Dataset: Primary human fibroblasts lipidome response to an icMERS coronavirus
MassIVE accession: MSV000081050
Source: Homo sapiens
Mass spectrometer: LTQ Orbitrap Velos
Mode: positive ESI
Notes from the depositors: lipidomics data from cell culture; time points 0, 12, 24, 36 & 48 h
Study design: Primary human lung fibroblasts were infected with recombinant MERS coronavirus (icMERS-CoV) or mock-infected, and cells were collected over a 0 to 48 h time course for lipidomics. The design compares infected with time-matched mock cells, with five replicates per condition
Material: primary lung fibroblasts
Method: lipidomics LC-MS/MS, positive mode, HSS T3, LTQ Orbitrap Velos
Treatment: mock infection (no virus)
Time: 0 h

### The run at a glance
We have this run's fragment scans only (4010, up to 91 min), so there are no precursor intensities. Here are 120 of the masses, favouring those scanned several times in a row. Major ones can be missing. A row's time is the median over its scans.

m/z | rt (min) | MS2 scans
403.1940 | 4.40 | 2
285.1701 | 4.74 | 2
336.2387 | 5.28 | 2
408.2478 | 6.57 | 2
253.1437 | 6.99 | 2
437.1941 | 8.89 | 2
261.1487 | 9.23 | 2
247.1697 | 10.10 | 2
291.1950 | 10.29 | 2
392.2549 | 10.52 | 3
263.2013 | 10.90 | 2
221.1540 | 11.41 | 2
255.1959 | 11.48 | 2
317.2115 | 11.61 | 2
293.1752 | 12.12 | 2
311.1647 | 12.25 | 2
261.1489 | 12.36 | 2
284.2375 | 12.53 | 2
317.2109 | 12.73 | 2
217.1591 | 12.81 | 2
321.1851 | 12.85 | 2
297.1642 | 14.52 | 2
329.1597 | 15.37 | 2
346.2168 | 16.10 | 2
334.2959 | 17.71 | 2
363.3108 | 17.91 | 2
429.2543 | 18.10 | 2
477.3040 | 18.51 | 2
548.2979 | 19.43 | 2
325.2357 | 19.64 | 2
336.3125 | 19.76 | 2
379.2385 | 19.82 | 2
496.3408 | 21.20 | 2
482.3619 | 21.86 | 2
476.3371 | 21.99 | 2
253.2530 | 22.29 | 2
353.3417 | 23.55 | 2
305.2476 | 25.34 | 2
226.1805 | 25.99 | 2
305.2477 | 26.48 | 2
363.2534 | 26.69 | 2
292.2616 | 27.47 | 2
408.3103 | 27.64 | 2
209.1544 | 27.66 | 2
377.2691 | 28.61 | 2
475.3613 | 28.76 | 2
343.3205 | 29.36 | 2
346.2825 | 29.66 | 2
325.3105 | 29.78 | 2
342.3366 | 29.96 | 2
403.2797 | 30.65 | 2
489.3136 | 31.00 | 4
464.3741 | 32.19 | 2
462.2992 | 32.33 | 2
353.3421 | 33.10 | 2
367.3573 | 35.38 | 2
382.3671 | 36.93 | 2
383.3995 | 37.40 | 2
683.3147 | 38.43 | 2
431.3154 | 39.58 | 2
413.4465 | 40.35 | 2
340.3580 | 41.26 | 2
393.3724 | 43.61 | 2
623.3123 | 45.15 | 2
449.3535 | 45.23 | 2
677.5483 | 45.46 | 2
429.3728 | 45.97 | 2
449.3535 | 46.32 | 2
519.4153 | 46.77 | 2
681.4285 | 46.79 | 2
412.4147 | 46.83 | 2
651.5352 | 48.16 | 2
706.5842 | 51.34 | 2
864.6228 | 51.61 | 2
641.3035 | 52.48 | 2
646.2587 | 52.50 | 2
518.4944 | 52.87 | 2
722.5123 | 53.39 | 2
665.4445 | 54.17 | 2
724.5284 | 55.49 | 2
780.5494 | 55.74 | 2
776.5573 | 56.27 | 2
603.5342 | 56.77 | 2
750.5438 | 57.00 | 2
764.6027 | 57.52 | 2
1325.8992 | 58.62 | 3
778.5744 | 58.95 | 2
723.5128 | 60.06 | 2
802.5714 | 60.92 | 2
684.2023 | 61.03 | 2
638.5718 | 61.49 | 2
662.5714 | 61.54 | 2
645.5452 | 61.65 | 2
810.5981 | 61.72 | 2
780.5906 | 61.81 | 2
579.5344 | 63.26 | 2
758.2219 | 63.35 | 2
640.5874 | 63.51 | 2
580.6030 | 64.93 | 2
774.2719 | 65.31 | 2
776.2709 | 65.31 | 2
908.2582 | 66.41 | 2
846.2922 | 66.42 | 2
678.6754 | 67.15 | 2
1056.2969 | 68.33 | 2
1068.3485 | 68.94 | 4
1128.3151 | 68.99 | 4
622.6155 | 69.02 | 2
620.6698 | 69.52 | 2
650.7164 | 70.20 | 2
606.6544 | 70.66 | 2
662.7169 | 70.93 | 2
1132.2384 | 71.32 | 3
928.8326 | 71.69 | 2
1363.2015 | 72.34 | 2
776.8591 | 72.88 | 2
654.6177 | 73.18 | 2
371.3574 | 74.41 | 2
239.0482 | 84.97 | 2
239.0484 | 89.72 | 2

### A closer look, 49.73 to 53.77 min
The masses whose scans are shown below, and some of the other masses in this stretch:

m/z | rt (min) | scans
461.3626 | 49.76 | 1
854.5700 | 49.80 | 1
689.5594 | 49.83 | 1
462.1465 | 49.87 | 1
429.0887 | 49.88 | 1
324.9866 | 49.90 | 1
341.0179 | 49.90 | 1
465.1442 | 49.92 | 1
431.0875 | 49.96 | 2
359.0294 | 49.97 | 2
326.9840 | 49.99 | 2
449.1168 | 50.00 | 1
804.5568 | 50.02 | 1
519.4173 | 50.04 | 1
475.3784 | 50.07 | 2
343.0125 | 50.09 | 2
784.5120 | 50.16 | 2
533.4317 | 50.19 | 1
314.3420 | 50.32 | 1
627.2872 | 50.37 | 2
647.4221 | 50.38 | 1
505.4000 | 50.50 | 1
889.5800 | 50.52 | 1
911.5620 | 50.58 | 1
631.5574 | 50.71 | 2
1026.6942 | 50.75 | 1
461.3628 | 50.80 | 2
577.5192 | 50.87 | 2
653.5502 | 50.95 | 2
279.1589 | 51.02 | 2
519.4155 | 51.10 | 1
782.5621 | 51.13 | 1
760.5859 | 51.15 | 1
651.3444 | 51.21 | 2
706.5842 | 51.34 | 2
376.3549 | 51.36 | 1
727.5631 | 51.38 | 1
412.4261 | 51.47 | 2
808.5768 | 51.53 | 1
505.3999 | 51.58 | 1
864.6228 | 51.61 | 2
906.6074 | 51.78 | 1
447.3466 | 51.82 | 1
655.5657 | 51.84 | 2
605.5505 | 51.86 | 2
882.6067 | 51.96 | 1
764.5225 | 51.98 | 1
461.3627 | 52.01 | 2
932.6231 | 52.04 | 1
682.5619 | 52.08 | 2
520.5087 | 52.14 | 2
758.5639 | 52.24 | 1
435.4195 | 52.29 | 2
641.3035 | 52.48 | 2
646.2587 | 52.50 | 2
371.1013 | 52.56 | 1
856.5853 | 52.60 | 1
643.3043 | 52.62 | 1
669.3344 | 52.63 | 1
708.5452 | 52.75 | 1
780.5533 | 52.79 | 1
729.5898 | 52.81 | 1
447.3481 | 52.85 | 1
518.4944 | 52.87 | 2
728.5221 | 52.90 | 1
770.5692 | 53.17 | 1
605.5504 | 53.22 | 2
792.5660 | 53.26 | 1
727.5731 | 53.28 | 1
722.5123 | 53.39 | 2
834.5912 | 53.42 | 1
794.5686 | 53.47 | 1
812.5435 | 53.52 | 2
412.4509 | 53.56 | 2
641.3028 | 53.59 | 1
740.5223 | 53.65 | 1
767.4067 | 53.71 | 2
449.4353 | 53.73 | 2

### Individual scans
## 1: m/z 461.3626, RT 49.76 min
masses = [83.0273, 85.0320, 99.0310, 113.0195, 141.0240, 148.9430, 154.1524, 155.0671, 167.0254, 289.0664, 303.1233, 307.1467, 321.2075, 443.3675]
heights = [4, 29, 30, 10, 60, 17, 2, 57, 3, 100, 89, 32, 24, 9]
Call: Tentative composition C29H49O4+. A better scan would help confirm this. Much of the strong signal is not assigned to this ion.

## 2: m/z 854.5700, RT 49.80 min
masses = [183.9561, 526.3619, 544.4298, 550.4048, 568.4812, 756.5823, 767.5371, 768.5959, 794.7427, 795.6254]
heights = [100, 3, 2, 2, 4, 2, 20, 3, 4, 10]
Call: Tentative composition C50H81NO8P+. (p = 0.51).
Peaks:
767.5371 C47H76O6P+ (loss of C3H5NO2)

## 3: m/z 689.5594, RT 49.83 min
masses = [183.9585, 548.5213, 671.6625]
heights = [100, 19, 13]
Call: Tentative composition C38H78N2O6P+. A better scan would help confirm this. Much of the strong signal is not assigned to this ion.

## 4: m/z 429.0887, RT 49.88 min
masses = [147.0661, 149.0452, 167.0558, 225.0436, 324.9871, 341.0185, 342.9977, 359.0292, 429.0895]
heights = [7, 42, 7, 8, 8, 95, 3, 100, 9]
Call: Reads as siloxane background ion. (p = 0.95)

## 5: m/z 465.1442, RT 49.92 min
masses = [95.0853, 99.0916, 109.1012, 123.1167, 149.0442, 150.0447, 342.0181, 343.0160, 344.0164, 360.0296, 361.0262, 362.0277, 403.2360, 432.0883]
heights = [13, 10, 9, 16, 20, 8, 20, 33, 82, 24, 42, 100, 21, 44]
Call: Low-mass fragments fit 123.1167 C9H15+, 109.1012 C8H13+, 99.0916 C5H11N2+, 95.0853 C7H11+.

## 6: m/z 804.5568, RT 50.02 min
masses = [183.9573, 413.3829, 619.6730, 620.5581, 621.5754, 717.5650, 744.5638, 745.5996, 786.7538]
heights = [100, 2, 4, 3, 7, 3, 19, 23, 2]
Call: Tentative composition C46H79NO8P+. A better scan would help confirm this.

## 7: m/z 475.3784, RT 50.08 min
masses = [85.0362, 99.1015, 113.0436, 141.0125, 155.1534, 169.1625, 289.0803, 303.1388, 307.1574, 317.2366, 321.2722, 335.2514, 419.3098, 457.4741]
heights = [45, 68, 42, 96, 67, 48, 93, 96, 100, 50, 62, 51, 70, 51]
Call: Tentative composition C30H51O4+. A better scan would help confirm this. Much of the strong signal is not assigned to this ion.

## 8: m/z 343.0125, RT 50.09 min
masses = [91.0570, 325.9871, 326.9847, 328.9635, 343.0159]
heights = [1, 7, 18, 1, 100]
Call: Reads as inorganic or metal-containing ion. (p = 0.80)

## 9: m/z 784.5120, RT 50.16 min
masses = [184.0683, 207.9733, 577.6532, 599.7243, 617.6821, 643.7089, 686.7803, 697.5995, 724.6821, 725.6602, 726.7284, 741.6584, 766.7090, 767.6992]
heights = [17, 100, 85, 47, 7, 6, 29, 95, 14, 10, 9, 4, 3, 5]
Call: Tentative composition C42H75NO10P+. Much of the strong signal is not assigned to this ion.

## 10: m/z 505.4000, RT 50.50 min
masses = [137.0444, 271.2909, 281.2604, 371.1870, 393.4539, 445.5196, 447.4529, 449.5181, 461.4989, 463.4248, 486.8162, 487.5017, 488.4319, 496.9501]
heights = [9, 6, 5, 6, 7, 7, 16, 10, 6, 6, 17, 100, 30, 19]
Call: Ion formula C30H53N2O4+; adduct and structure open. A better scan would help confirm this. Much of the strong signal is not assigned to this ion.

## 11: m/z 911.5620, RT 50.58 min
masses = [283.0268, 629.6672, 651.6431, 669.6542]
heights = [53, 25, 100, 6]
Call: Ion C47H85NaO13P+, likely [M+Na]+ of C47H85O13P; structure open. A better scan would help confirm this. (p = 0.72)

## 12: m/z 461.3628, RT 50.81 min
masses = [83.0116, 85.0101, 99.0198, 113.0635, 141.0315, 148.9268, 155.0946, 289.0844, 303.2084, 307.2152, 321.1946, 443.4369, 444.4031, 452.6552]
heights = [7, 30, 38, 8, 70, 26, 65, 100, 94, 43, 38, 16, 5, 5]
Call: Tentative composition C29H49O4+. A better scan would help confirm this. Much of the strong signal is not assigned to this ion.

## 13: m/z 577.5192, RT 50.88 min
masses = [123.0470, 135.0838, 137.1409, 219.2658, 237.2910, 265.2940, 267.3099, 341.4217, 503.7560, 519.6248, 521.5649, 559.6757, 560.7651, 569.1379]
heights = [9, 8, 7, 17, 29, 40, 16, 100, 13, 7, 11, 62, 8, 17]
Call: Tentative composition C37H69O4+. A better scan would help confirm this. Much of the strong signal is not assigned to this ion.

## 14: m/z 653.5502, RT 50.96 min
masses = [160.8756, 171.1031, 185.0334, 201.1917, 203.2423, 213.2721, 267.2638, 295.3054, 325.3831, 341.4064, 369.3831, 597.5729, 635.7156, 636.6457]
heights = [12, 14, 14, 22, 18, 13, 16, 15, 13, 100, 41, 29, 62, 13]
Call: Ion formula C43H73O4+; adduct and structure open. A better scan would help confirm this. Much of the strong signal is not assigned to this ion.

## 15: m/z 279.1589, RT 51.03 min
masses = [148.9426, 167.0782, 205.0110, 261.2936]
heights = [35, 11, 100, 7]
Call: Ion formula C16H23O4+; adduct and structure open. A better scan would help confirm this. Much of the strong signal is not assigned to this ion.

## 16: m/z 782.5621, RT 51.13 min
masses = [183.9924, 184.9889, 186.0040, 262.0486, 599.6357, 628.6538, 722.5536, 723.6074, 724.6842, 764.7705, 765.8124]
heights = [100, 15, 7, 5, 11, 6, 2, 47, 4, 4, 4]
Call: Tentative composition C42H82NNaO8P+. Another ion of the same compound would help confirm this. (p = 0.71)

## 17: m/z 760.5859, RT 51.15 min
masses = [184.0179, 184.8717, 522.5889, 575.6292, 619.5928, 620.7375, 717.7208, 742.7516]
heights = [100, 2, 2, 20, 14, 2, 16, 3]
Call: Ion formula C42H83NO8P+; adduct and structure open. A better scan would help confirm this. Much of the strong signal is not assigned to this ion.

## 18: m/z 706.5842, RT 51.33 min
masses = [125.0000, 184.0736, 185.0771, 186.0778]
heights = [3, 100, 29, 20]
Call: Tentative formulas, best first: C38H81N3O6P+ 0.10.

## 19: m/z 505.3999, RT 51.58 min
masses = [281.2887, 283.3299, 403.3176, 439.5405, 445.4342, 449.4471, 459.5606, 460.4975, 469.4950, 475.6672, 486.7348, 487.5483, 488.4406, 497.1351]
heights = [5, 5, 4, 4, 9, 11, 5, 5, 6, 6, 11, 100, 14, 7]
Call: Tentative composition C30H53N2O4+. A better scan would help confirm this. Much of the strong signal is not assigned to this ion.

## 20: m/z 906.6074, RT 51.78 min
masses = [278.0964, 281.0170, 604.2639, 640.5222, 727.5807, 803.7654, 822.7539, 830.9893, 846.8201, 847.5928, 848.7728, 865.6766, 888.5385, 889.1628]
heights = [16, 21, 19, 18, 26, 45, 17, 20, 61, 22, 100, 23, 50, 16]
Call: Tentative composition C47H89NO13P+. Another ion of the same compound would help confirm this. Much of the strong signal is not assigned to this ion.

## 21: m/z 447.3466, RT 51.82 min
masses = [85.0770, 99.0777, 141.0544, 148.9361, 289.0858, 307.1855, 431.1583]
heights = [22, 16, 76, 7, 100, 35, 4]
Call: Tentative composition C28H47O4+. A better scan would help confirm this. Much of the strong signal is not assigned to this ion.

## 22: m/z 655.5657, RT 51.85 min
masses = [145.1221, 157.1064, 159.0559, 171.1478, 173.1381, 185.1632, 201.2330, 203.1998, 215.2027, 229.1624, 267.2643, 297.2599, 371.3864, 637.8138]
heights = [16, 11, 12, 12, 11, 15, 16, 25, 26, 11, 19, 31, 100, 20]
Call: Tentative composition C43H75O4+.

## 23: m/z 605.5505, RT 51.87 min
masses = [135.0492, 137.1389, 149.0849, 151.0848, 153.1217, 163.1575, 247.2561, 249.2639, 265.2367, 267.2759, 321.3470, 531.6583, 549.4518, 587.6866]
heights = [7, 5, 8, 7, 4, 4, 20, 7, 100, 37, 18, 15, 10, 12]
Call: Ion formula C39H73O4+; adduct and structure open. A better scan would help confirm this. Much of the strong signal is not assigned to this ion.

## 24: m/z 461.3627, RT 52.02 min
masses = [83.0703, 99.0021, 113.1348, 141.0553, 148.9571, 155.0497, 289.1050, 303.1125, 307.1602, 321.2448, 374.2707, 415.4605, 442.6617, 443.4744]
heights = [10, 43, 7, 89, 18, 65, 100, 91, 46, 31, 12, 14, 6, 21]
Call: Ion formula C29H49O4+; adduct and structure open. A better scan would help confirm this. Much of the strong signal is not assigned to this ion.

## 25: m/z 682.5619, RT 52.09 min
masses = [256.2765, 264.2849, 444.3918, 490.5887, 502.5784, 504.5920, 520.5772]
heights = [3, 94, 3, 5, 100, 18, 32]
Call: Ion formula C40H76NO7+; adduct and structure open. A better scan would help confirm this. Much of the strong signal is not assigned to this ion.

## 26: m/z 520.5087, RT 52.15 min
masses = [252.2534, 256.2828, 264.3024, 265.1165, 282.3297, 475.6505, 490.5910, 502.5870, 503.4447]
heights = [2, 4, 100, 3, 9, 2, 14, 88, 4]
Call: Ion formula C34H66NO2+; adduct and structure open. A better scan would help confirm this. Much of the strong signal is not assigned to this ion.

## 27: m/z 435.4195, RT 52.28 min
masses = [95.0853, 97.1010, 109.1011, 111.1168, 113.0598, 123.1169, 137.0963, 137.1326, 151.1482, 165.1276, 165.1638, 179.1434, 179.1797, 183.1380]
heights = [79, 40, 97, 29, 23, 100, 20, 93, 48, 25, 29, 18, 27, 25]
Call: Ion formula C29H55O2+; adduct and structure open. (p = 0.93).
Peaks:
95.0853 C7H11+
97.1010 C7H13+
109.1011 C8H13+
111.1168 C8H15+
113.0598 C6H9O2+
123.1169 C9H15+
137.0963 C9H13O+
137.1326 C10H17+
151.1482 C11H19+
165.1276 C11H17O+
165.1638 C12H21+
179.1434 C12H19O+
179.1797 C13H23+
183.1380 C11H19O2+

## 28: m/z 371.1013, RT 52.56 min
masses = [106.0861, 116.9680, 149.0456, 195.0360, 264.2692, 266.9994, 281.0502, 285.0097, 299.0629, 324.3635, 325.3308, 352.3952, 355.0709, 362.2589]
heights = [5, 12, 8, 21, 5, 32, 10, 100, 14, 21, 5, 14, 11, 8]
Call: Reads as siloxane background ion. (p = 0.95)

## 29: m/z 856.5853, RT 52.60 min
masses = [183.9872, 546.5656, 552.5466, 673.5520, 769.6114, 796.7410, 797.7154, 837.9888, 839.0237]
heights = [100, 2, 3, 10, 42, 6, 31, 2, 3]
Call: Tentative composition C50H83NO8P+.

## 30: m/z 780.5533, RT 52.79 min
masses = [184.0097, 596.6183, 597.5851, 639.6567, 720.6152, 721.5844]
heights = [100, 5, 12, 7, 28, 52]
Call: Ion formula C44H79NO8P+; adduct and structure open.

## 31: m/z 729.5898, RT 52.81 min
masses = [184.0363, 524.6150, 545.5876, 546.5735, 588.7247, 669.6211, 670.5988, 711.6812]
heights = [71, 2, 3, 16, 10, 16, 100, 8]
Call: Ion formula C41H82N2O6P+; adduct and structure open.

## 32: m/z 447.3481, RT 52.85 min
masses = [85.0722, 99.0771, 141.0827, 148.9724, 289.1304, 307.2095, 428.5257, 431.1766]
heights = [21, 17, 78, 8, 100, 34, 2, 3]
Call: Tentative composition C28H47O4+. A better scan would help confirm this. Much of the strong signal is not assigned to this ion.

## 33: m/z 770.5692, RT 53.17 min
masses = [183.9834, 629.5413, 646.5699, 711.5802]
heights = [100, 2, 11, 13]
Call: Tentative composition C43H81NO8P+. Much of the strong signal is not assigned to this ion.

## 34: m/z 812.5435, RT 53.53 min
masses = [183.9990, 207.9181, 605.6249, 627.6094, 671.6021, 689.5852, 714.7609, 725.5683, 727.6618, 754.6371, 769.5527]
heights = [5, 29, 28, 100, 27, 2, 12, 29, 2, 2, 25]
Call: Tentative composition C44H79NO10P+.

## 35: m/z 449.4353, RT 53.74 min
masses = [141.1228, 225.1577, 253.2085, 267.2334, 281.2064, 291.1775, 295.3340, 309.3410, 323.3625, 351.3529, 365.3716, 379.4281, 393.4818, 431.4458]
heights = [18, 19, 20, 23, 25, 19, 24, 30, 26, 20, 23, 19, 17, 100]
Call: No confident match or formula.

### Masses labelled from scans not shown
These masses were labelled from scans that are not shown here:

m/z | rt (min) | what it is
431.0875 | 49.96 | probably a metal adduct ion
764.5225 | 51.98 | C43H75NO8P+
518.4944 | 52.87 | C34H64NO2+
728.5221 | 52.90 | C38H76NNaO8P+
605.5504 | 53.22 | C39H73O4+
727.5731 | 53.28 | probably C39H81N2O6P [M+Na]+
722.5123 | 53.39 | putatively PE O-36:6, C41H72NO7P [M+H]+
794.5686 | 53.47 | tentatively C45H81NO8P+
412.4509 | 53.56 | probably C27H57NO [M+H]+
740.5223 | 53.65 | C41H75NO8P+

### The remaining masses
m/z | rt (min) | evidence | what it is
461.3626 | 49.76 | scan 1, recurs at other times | tentatively C29H49O4+ (the spectrum may be mixed) (perhaps background, or a peak's tail)
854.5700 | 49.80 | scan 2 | tentatively C50H81NO8P+
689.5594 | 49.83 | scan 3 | tentatively C38H78N2O6P+ (the spectrum may be mixed)
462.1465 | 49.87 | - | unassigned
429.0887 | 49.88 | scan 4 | probably a siloxane background ion
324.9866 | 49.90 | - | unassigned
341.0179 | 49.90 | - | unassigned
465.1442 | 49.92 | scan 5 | unassigned
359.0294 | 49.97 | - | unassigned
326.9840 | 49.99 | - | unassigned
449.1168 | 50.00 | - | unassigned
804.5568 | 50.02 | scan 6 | tentatively C46H79NO8P+
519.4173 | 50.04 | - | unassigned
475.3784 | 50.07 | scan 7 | tentatively C30H51O4+ (the spectrum may be mixed)
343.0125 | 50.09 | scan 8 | probably an inorganic or metal-containing ion
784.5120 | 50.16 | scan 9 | tentatively C42H75NO10P+ (the spectrum may be mixed)
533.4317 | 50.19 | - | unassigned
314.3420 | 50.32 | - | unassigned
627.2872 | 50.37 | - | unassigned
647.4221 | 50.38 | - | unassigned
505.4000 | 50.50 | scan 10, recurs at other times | probably C30H53N2O4+ (the spectrum may be mixed) (perhaps background, or a peak's tail)
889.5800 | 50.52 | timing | probably [M+H]+ of the molecule that gives 911.5620 (C47H85O13P)
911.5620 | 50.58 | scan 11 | probably C47H85O13P [M+Na]+
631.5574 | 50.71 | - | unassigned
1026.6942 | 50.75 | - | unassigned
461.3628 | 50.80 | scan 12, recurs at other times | tentatively C29H49O4+ (the spectrum may be mixed) (perhaps background, or a peak's tail)
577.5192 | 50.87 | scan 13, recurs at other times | tentatively C37H69O4+ (the spectrum may be mixed) (perhaps background, or a peak's tail)
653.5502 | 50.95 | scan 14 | probably C43H73O4+ (the spectrum may be mixed)
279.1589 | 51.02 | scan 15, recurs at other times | probably C16H23O4+ (the spectrum may be mixed) (perhaps background, or a peak's tail)
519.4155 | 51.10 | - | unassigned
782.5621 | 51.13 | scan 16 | tentatively C42H82NNaO8P+
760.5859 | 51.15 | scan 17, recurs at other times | probably C42H83NO8P+ (the spectrum may be mixed) (perhaps background, or a peak's tail)
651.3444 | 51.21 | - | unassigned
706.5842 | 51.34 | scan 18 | unassigned
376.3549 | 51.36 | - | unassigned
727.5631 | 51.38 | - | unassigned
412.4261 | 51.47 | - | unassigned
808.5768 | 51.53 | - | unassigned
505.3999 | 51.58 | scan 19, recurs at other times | tentatively C30H53N2O4+ (the spectrum may be mixed) (perhaps background, or a peak's tail)
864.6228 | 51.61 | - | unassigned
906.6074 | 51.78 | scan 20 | tentatively C47H89NO13P+ (the spectrum may be mixed)
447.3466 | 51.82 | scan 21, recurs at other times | tentatively C28H47O4+ (the spectrum may be mixed) (perhaps background, or a peak's tail)
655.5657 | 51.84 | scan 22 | tentatively C43H75O4+
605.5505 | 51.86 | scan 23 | probably C39H73O4+ (the spectrum may be mixed)
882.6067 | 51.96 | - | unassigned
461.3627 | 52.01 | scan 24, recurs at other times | probably C29H49O4+ (the spectrum may be mixed) (perhaps background, or a peak's tail)
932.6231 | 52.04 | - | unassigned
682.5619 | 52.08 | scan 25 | probably C40H76NO7+ (the spectrum may be mixed)
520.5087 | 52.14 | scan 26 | probably C34H66NO2+ (the spectrum may be mixed)
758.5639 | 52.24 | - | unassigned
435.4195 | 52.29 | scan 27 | C29H55O2+
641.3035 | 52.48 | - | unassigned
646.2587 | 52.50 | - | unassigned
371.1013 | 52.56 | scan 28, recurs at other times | probably a siloxane background ion (perhaps background, or a peak's tail)
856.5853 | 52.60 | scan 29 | tentatively C50H83NO8P+
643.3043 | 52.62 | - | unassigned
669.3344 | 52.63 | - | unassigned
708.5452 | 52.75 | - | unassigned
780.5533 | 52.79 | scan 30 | probably C44H79NO8P+
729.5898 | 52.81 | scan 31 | probably C41H82N2O6P+
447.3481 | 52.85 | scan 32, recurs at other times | tentatively C28H47O4+ (the spectrum may be mixed) (perhaps background, or a peak's tail)
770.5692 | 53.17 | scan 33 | tentatively C43H81NO8P+ (the spectrum may be mixed)
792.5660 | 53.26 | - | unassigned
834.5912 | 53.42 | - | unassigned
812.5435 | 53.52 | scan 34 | tentatively C44H79NO10P+
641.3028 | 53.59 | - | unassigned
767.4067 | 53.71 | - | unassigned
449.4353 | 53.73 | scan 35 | unassigned

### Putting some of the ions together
- At 50.58 min, 2 masses probably come from one molecule, C47H85O13P: 911.5620 [M+Na]+ and 889.5800 [M+H]+.